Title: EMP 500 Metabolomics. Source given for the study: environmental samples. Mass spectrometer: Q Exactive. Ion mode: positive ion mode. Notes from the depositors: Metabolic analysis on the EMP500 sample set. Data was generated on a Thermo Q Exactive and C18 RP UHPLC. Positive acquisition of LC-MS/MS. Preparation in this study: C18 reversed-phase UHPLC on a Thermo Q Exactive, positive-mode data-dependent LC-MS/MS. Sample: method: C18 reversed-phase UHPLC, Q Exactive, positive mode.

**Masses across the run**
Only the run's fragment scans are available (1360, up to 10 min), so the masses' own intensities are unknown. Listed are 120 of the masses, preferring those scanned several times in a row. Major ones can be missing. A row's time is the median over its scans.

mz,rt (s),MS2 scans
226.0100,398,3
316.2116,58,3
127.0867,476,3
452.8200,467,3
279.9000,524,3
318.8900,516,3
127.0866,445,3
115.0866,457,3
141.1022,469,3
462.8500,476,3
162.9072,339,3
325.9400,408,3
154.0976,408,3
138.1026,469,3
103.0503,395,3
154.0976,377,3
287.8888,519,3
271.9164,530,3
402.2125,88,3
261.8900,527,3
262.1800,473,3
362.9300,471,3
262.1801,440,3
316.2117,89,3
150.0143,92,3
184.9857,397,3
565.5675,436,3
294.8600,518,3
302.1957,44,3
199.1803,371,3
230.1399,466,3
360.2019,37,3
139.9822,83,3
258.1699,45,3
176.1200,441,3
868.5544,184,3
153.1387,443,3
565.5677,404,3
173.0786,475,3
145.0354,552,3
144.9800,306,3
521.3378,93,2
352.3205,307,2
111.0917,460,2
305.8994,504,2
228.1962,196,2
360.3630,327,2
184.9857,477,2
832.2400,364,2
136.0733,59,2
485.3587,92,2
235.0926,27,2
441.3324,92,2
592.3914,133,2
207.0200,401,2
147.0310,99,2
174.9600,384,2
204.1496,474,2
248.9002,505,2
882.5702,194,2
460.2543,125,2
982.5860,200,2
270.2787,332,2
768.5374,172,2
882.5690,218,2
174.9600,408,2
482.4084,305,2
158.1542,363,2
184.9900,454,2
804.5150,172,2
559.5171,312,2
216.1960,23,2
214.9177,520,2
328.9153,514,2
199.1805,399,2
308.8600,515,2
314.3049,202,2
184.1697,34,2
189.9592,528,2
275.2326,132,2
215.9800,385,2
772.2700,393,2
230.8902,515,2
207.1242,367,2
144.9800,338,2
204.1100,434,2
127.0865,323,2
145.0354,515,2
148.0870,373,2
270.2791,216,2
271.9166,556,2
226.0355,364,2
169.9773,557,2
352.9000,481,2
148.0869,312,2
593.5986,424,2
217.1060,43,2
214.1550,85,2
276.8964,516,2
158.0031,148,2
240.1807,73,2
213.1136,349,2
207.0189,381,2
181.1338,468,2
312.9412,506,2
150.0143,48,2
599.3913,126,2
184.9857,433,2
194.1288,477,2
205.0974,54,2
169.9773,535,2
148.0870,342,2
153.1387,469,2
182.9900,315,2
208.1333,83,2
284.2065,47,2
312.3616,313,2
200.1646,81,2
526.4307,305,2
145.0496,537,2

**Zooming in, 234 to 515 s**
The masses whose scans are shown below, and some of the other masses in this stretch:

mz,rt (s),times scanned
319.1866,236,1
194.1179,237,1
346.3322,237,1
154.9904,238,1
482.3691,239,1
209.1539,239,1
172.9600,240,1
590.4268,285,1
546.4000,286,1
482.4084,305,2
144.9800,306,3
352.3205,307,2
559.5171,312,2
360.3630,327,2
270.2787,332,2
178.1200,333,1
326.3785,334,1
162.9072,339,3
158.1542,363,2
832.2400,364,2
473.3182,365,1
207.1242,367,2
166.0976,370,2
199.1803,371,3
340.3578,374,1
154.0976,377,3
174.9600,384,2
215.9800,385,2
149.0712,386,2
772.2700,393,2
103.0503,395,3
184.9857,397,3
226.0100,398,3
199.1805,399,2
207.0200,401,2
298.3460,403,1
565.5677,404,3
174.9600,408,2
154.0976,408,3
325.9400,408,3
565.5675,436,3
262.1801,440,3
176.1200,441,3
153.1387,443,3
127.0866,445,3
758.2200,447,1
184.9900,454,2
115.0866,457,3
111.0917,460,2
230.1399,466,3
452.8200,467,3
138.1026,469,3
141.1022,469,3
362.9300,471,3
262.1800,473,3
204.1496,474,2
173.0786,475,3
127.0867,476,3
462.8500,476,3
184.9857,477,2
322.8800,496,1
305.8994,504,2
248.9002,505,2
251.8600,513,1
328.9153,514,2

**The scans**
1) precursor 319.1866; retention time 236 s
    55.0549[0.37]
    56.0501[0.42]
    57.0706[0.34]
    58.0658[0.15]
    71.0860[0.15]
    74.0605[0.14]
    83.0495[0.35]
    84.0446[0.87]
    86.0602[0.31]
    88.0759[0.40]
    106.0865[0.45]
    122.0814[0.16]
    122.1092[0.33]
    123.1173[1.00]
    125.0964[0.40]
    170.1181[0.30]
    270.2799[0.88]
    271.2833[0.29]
Likely formula C14H23NO6 ([M+NH4]+, ion C14H27N2O6+). This ion alone may not settle the call.
Fragment ions: 55.0549 C4H7+ | 56.0501 C3H6N+ | 57.0706 C4H9+ | 58.0658 C3H8N+ | 71.0860 C5H11+ | 74.0605 C3H8NO+ | 83.0495 C5H7O+ | 84.0446 C4H6NO+ | 86.0602 C4H8NO+ | 88.0759 C4H10NO+ | 106.0865 C4H12NO2+ | 122.0814 C4H12NO3+ loss of C10H15NO3 | 123.1173 C9H15+ loss of C5H12N2O6 | 125.0964 C8H13O+ loss of C6H14N2O5 | 170.1181 C9H16NO2+ loss of C5H11NO4

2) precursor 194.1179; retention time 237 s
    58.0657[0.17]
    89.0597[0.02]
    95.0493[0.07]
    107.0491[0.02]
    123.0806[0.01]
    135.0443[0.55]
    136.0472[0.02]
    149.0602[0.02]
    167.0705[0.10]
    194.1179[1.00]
Likely formula C11H16NO2 ([M]+, ion C11H16NO2+).
Fragment ions: 58.0657 C3H8N+ loss of C8H8O2 | 95.0493 C6H7O+ loss of C5H9NO | 135.0443 C8H7O2+ loss of C3H9N | 194.1179 C11H16NO2+ precursor
Candidates for C11H16NO2 [M]+, with the chance of each: (4-carboxyphenyl)methyl-trimethylazanium, C[N+](C)(C)Cc1ccc(C(=O)O)cc1: 0.57 | (3-carboxyphenyl)methyl-trimethylazanium, C[N+](C)(C)Cc1cccc(C(=O)O)c1: 0.06 | not listed: 0.37

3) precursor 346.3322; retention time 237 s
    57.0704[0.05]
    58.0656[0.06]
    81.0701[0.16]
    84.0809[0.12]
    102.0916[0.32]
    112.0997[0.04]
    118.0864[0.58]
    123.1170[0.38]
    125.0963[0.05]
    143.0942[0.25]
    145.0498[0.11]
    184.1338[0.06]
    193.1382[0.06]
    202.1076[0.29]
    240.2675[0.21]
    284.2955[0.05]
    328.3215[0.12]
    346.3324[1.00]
Ion formula probably C20H44NO3+.
Fragment ions: 57.0704 C4H9+ | 58.0656 C3H8N+ | 81.0701 C6H9+ | 84.0809 C5H10N+ | 102.0916 C5H12NO+ | 118.0864 C5H12NO2+ | 123.1170 C9H15+ | 125.0963 C8H13O+ | 240.2675 C16H34N+ loss of C4H10O3 | 284.2955 C18H38NO+ loss of C2H6O2 | 328.3215 C20H42NO2+ loss of H2O | 346.3324 C20H44NO3+ precursor

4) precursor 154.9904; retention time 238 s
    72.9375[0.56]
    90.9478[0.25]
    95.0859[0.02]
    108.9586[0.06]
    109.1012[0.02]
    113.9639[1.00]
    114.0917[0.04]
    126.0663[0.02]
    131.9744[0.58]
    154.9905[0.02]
Reads as inorganic or metal-containing ion.

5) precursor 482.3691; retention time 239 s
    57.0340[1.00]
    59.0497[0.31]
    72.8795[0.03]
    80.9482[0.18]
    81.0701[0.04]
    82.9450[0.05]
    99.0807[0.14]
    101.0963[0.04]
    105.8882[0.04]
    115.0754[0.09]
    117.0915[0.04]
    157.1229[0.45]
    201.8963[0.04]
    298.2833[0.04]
Likely formula C24H48O8 ([M+NH4]+, ion C24H52NO8+).
Fragment ions: 57.0340 C3H5O+ | 59.0497 C3H7O+ | 81.0701 C6H9+ | 99.0807 C6H11O+ | 101.0963 C6H13O+ | 115.0754 C6H11O2+ | 157.1229 C9H17O2+
Candidates for C24H48O8 [M+NH4]+, with the chance of each: C=CCOCC(C)OCC(C)OCC(C)OCC(C)OCC(C)OCC(C)OCC(C)O (in silico): 0.22 | not listed: 0.78

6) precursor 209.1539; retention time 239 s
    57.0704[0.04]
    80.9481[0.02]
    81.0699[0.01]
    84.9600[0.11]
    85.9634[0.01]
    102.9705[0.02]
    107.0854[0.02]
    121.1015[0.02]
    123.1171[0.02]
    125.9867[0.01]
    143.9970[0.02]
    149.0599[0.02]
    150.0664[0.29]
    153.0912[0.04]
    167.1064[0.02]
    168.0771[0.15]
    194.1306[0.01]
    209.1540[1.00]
The ion is C13H21O2+. A better scan would help confirm this.

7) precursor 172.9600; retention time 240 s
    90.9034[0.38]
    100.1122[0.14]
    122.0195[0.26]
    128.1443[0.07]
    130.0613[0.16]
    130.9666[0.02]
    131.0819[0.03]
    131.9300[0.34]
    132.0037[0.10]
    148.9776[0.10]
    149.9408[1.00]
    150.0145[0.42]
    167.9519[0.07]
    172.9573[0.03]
Reads as inorganic or metal-containing ion.

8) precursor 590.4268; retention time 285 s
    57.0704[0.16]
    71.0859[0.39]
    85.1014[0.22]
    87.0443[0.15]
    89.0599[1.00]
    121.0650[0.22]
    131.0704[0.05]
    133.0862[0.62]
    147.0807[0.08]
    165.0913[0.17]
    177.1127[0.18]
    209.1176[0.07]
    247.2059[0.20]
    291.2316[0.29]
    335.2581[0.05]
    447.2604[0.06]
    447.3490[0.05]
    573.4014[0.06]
Tentatively CCCCCCCCCc1ccc(OCCOCCOCCOCCOCCOCCOCCOCCO)cc1 or a related isomer (C31H56O9, [M+NH4]+). Class: Phenol ethers.
Fragment ions: 57.0704 C4H9+ | 71.0859 C5H11+ | 85.1014 C6H13+ | 87.0443 C4H7O2+ | 121.0650 C8H9O+ | 131.0704 C6H11O3+ | 147.0807 C10H11O+ | 165.0913 C10H13O2+ | 209.1176 C12H17O3+ | 247.2059 C17H27O+ | 291.2316 C19H31O2+ | 447.2604 C22H39O9+ loss of C9H21N | 447.3490 C28H47O4+ | 573.4014 C31H57O9+ loss of NH3
Candidates for C31H56O9 [M+NH4]+, with the chance of each: CCCCCCCCCc1ccc(OCCOCCOCCOCCOCCOCCOCCOCCO)cc1: 0.30 | CCCCCCC(C)(C)c1ccc(OCCOCCOCCOCCOCCOCCOCCOCCO)cc1: 0.20 | not listed: 0.50

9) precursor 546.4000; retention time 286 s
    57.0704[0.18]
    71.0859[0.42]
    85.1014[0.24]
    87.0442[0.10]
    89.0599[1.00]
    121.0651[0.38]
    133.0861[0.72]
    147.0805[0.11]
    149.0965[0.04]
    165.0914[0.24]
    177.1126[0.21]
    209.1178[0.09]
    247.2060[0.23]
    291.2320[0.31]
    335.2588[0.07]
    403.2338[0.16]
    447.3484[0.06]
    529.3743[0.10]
Tentatively CCCCCCCCCc1ccc(OCCOCCOCCOCCOCCOCCOCCO)cc1 or a related isomer (C29H52O8, [M+NH4]+). Class: Benzene and substituted derivatives.
Fragment ions: 57.0704 C4H9+ | 71.0859 C5H11+ | 85.1014 C6H13+ | 87.0442 C4H7O2+ | 121.0651 C8H9O+ | 147.0805 C10H11O+ | 165.0914 C10H13O2+ | 209.1178 C12H17O3+ | 247.2060 C17H27O+ | 291.2320 C19H31O2+ | 403.2338 C20H35O8+ loss of C9H21N | 447.3484 C28H47O4+ | 529.3743 C29H53O8+ loss of NH3
Candidates for C29H52O8 [M+NH4]+, with the chance of each: CCCCCCCCCc1ccc(OCCOCCOCCOCCOCCOCCOCCO)cc1: 0.22 | CCCCCCC(C)(C)c1ccc(OCCOCCOCCOCCOCCOCCOCCO)cc1: 0.18 | not listed: 0.60

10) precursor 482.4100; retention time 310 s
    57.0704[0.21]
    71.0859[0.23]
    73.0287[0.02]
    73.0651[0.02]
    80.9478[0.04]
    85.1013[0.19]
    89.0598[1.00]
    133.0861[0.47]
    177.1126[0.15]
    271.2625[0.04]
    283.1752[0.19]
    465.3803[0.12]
Small ions: 89.0598 C4H9O2+, 85.1013 C6H13+, 71.0859 C5H11+, 57.0704 C4H9+. Commonly read as 89.0598 (polyethylene glycol unit), though other structures fit.

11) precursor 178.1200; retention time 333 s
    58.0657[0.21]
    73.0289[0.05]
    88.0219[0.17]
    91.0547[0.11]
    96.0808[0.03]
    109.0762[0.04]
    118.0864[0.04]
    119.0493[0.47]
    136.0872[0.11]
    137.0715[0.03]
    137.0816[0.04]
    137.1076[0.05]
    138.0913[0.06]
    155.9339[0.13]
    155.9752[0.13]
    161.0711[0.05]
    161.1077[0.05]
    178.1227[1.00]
Likely formula C11H15NO ([M+H]+, ion C11H16NO+).
Fragment ions: 58.0657 C3H8N+ loss of C8H8O | 91.0547 C7H7+ loss of C4H9NO | 96.0808 C6H10N+ loss of C5H6O | 119.0493 C8H7O+ loss of C3H9N | 138.0913 C8H12NO+ loss of C3H4 | 178.1227 C11H16NO+ precursor

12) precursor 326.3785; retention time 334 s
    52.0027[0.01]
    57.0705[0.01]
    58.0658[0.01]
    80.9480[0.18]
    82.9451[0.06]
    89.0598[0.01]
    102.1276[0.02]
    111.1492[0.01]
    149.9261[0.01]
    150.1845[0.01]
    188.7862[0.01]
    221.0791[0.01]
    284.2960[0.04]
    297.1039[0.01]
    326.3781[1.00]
Small ions: 102.1276 C6H16N+, 89.0598 C4H9O2+, 58.0658 C3H8N+, 57.0705 C4H9+.

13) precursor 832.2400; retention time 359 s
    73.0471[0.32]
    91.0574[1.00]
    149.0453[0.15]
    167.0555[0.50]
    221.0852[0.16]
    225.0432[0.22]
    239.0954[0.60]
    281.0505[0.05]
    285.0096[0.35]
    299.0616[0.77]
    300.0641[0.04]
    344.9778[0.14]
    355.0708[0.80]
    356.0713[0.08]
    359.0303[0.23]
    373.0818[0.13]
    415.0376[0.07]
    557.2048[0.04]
Reads as siloxane background ion.

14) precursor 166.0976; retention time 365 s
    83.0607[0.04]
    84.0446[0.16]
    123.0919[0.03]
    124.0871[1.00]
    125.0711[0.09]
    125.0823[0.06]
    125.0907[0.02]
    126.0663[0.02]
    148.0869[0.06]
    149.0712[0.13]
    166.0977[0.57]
The ion is C8H12N3O+.
Fragment ions: 83.0607 C4H7N2+ loss of C4H5NO | 84.0446 C4H6NO+ loss of C4H6N2 | 124.0871 C6H10N3+ loss of C2H2O | 125.0711 C6H9N2O+ loss of C2H3N | 148.0869 C8H10N3+ loss of H2O | 149.0712 C8H9N2O+ loss of NH3 | 166.0977 C8H12N3O+ precursor

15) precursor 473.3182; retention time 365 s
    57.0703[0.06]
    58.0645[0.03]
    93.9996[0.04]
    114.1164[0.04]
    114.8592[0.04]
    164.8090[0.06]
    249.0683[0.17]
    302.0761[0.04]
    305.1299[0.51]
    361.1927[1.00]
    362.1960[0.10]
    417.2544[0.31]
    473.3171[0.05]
Likely formula C29H45O3P ([M+H]+, ion C29H46O3P+).
Fragment ions: 57.0703 C4H9+ | 249.0683 C13H14O3P+ | 305.1299 C17H22O3P+ loss of C12H24 | 361.1927 C21H30O3P+ loss of C8H16 | 417.2544 C25H38O3P+ loss of C4H8 | 473.3171 C29H46O3P+ precursor
Candidates for C29H45O3P [M+H]+, with the chance of each: CC(C)(C)c1ccc(OP(C)(=O)Oc2ccc(C(C)(C)C)cc2C(C)(C)C)c(C(C)(C)C)c1: 0.25 | bis(2,4-ditert-butylphenyl) methyl phosphite, COP(Oc1ccc(C(C)(C)C)cc1C(C)(C)C)Oc1ccc(C(C)(C)C)cc1C(C)(C)C: 0.14 | Cc1cc(C(C)(C)C)c(OP(O)Oc2ccc(C(C)(C)C)cc2C(C)(C)C)c(C(C)(C)C)c1: 0.11 | not listed: 0.50

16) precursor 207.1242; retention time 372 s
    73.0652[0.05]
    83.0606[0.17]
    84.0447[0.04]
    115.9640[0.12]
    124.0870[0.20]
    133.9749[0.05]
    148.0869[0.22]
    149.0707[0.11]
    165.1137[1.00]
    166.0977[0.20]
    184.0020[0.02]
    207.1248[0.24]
Likely formula C10H14N4O ([M+H]+, ion C10H15N4O+).
Fragment ions: 73.0652 C4H9O+ loss of C6H6N4 | 83.0606 C4H7N2+ loss of C6H8N2O | 84.0447 C4H6NO+ loss of C6H9N3 | 124.0870 C6H10N3+ loss of C4H5NO | 148.0869 C8H10N3+ loss of C2H5NO | 149.0707 C8H9N2O+ loss of C2H6N2 | 165.1137 C8H13N4+ loss of C2H2O | 166.0977 C8H12N3O+ loss of C2H3N | 207.1248 C10H15N4O+ precursor

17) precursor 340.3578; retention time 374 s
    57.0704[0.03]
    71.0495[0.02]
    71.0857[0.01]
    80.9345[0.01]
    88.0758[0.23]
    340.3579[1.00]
Likely formula C22H45NO ([M+H]+, ion C22H46NO+).
Fragment ions: 57.0704 C4H9+ | 71.0495 C4H7O+ | 71.0857 C5H11+ | 88.0758 C4H10NO+ | 340.3579 C22H46NO+ precursor
Candidates for C22H45NO [M+H]+, with the chance of each: N-octadecylbutanamide, CCCCCCCCCCCCCCCCCCNC(=O)CCC: 0.47 | 2-methyl-N-octadecylpropanamide, CCCCCCCCCCCCCCCCCCNC(=O)C(C)C: 0.04 | not listed: 0.49

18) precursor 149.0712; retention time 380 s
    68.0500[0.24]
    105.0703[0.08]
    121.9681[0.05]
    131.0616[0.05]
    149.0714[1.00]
Likely formula C8H8N2O ([M+H]+, ion C8H9N2O+).
Fragment ions: 68.0500 C4H6N+ loss of C4H3NO | 149.0714 C8H9N2O+ precursor
Candidates for C8H8N2O [M+H]+, with the chance of each: 1-pyrrol-1-yl-2H-pyrrol-3-one, O=C1C=CN(n2cccc2)C1: 0.21 | 4-oxo-4-(1H-pyrrol-3-yl)butanenitrile, N#CCCC(=O)c1cc[nH]c1: 0.04 | 4-(pyrrol-1-ylmethyl)-1,2-oxazole, c1ccn(Cc2cnoc2)c1: 0.03 | not listed: 0.72

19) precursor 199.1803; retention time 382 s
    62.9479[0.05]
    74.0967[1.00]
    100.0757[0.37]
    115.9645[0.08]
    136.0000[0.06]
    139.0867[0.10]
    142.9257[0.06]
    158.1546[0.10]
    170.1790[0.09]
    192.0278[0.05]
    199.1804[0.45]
Likely formula C11H22N2O ([M+H]+, ion C11H23N2O+).
Fragment ions: 74.0967 C4H12N+ loss of C7H11NO | 100.0757 C5H10NO+ loss of C6H13N | 158.1546 C9H20NO+ loss of C2H3N | 199.1804 C11H23N2O+ precursor
Candidates for C11H22N2O [M+H]+, with the chance of each: 3-cyclohexyl-1,1-diethylurea, CCN(CC)C(=O)NC1CCCCC1: 0.36 | not listed: 0.64

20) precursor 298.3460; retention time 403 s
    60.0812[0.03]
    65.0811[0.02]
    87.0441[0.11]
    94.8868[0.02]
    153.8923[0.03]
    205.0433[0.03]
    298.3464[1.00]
Small ions: 87.0441 C4H7O2+, 60.0812 C3H10N+.

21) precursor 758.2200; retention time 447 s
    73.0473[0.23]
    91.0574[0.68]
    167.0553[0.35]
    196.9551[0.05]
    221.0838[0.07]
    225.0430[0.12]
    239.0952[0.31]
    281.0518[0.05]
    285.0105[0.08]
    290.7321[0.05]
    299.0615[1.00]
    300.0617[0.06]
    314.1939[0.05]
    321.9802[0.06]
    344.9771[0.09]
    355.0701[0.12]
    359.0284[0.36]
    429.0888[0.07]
Reads as siloxane background ion.

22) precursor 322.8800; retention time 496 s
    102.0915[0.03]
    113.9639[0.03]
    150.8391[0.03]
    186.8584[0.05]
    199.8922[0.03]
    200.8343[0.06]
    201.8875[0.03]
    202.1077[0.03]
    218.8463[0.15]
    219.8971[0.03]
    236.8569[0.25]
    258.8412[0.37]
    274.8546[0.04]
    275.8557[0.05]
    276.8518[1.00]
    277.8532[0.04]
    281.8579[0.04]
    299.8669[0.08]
Reads as inorganic or metal-containing ion.

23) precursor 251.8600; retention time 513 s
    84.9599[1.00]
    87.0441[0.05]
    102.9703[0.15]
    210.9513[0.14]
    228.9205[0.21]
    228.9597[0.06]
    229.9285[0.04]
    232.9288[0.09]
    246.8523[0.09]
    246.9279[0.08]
Reads as inorganic or metal-containing ion.

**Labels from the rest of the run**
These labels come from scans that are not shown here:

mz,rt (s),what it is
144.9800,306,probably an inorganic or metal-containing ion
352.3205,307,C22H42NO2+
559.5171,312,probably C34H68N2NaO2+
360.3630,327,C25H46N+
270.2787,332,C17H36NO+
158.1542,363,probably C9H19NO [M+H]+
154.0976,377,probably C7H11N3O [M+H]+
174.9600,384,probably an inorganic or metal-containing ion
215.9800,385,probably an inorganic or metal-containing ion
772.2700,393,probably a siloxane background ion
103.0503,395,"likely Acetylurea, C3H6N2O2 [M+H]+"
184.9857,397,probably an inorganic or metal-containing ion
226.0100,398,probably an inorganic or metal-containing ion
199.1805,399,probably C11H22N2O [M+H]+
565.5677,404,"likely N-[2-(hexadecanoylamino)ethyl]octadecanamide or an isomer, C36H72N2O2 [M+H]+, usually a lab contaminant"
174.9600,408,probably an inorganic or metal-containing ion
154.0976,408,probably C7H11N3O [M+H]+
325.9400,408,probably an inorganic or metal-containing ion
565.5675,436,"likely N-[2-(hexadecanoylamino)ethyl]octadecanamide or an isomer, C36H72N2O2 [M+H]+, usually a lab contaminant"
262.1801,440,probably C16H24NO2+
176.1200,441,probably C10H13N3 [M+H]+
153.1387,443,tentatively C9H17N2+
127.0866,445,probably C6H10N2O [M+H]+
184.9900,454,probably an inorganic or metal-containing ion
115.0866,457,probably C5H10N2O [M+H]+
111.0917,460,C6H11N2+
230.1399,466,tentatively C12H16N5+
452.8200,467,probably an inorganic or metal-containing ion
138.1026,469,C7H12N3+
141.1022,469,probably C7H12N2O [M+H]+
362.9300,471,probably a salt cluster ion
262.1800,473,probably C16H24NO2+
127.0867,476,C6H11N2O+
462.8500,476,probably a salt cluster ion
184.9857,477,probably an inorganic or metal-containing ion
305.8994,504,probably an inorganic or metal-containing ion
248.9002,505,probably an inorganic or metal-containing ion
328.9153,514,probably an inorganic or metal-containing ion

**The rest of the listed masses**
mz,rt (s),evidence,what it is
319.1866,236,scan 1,probably C14H23NO6 [M+NH4]+
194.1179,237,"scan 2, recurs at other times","probably C11H16NO2 [M]+ (perhaps background, or a peak's tail)"
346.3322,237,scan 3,tentatively C20H44NO3+
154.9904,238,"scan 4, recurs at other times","probably an inorganic or metal-containing ion (perhaps background, or a peak's tail)"
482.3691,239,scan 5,probably C24H48O8 [M+NH4]+
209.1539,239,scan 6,probably C13H21O2+
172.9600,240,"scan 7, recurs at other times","probably an inorganic or metal-containing ion (perhaps background, or a peak's tail)"
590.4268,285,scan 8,"tentatively CCCCCCCCCc1ccc(OCCOCCOCCOCCOCCOCCOCCOCCO)cc1 or an isomer, C31H56O9 [M+NH4]+, usually a lab contaminant"
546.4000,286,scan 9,"tentatively CCCCCCCCCc1ccc(OCCOCCOCCOCCOCCOCCOCCO)cc1 or an isomer, C29H52O8 [M+NH4]+, usually a lab contaminant"
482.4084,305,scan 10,no label
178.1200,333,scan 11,probably C11H15NO [M+H]+
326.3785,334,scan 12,no label
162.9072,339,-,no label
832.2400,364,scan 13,probably a siloxane background ion
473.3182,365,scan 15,probably C29H45O3P [M+H]+
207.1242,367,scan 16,probably C10H14N4O [M+H]+
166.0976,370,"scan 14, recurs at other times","C8H12N3O+ (perhaps background, or a peak's tail)"
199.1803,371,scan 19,probably C11H22N2O [M+H]+
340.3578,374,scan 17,probably C22H45NO [M+H]+
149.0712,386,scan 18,probably C8H8N2O [M+H]+
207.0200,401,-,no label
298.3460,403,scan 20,no label
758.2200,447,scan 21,probably a siloxane background ion
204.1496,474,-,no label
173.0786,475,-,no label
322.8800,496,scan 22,probably an inorganic or metal-containing ion
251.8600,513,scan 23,probably an inorganic or metal-containing ion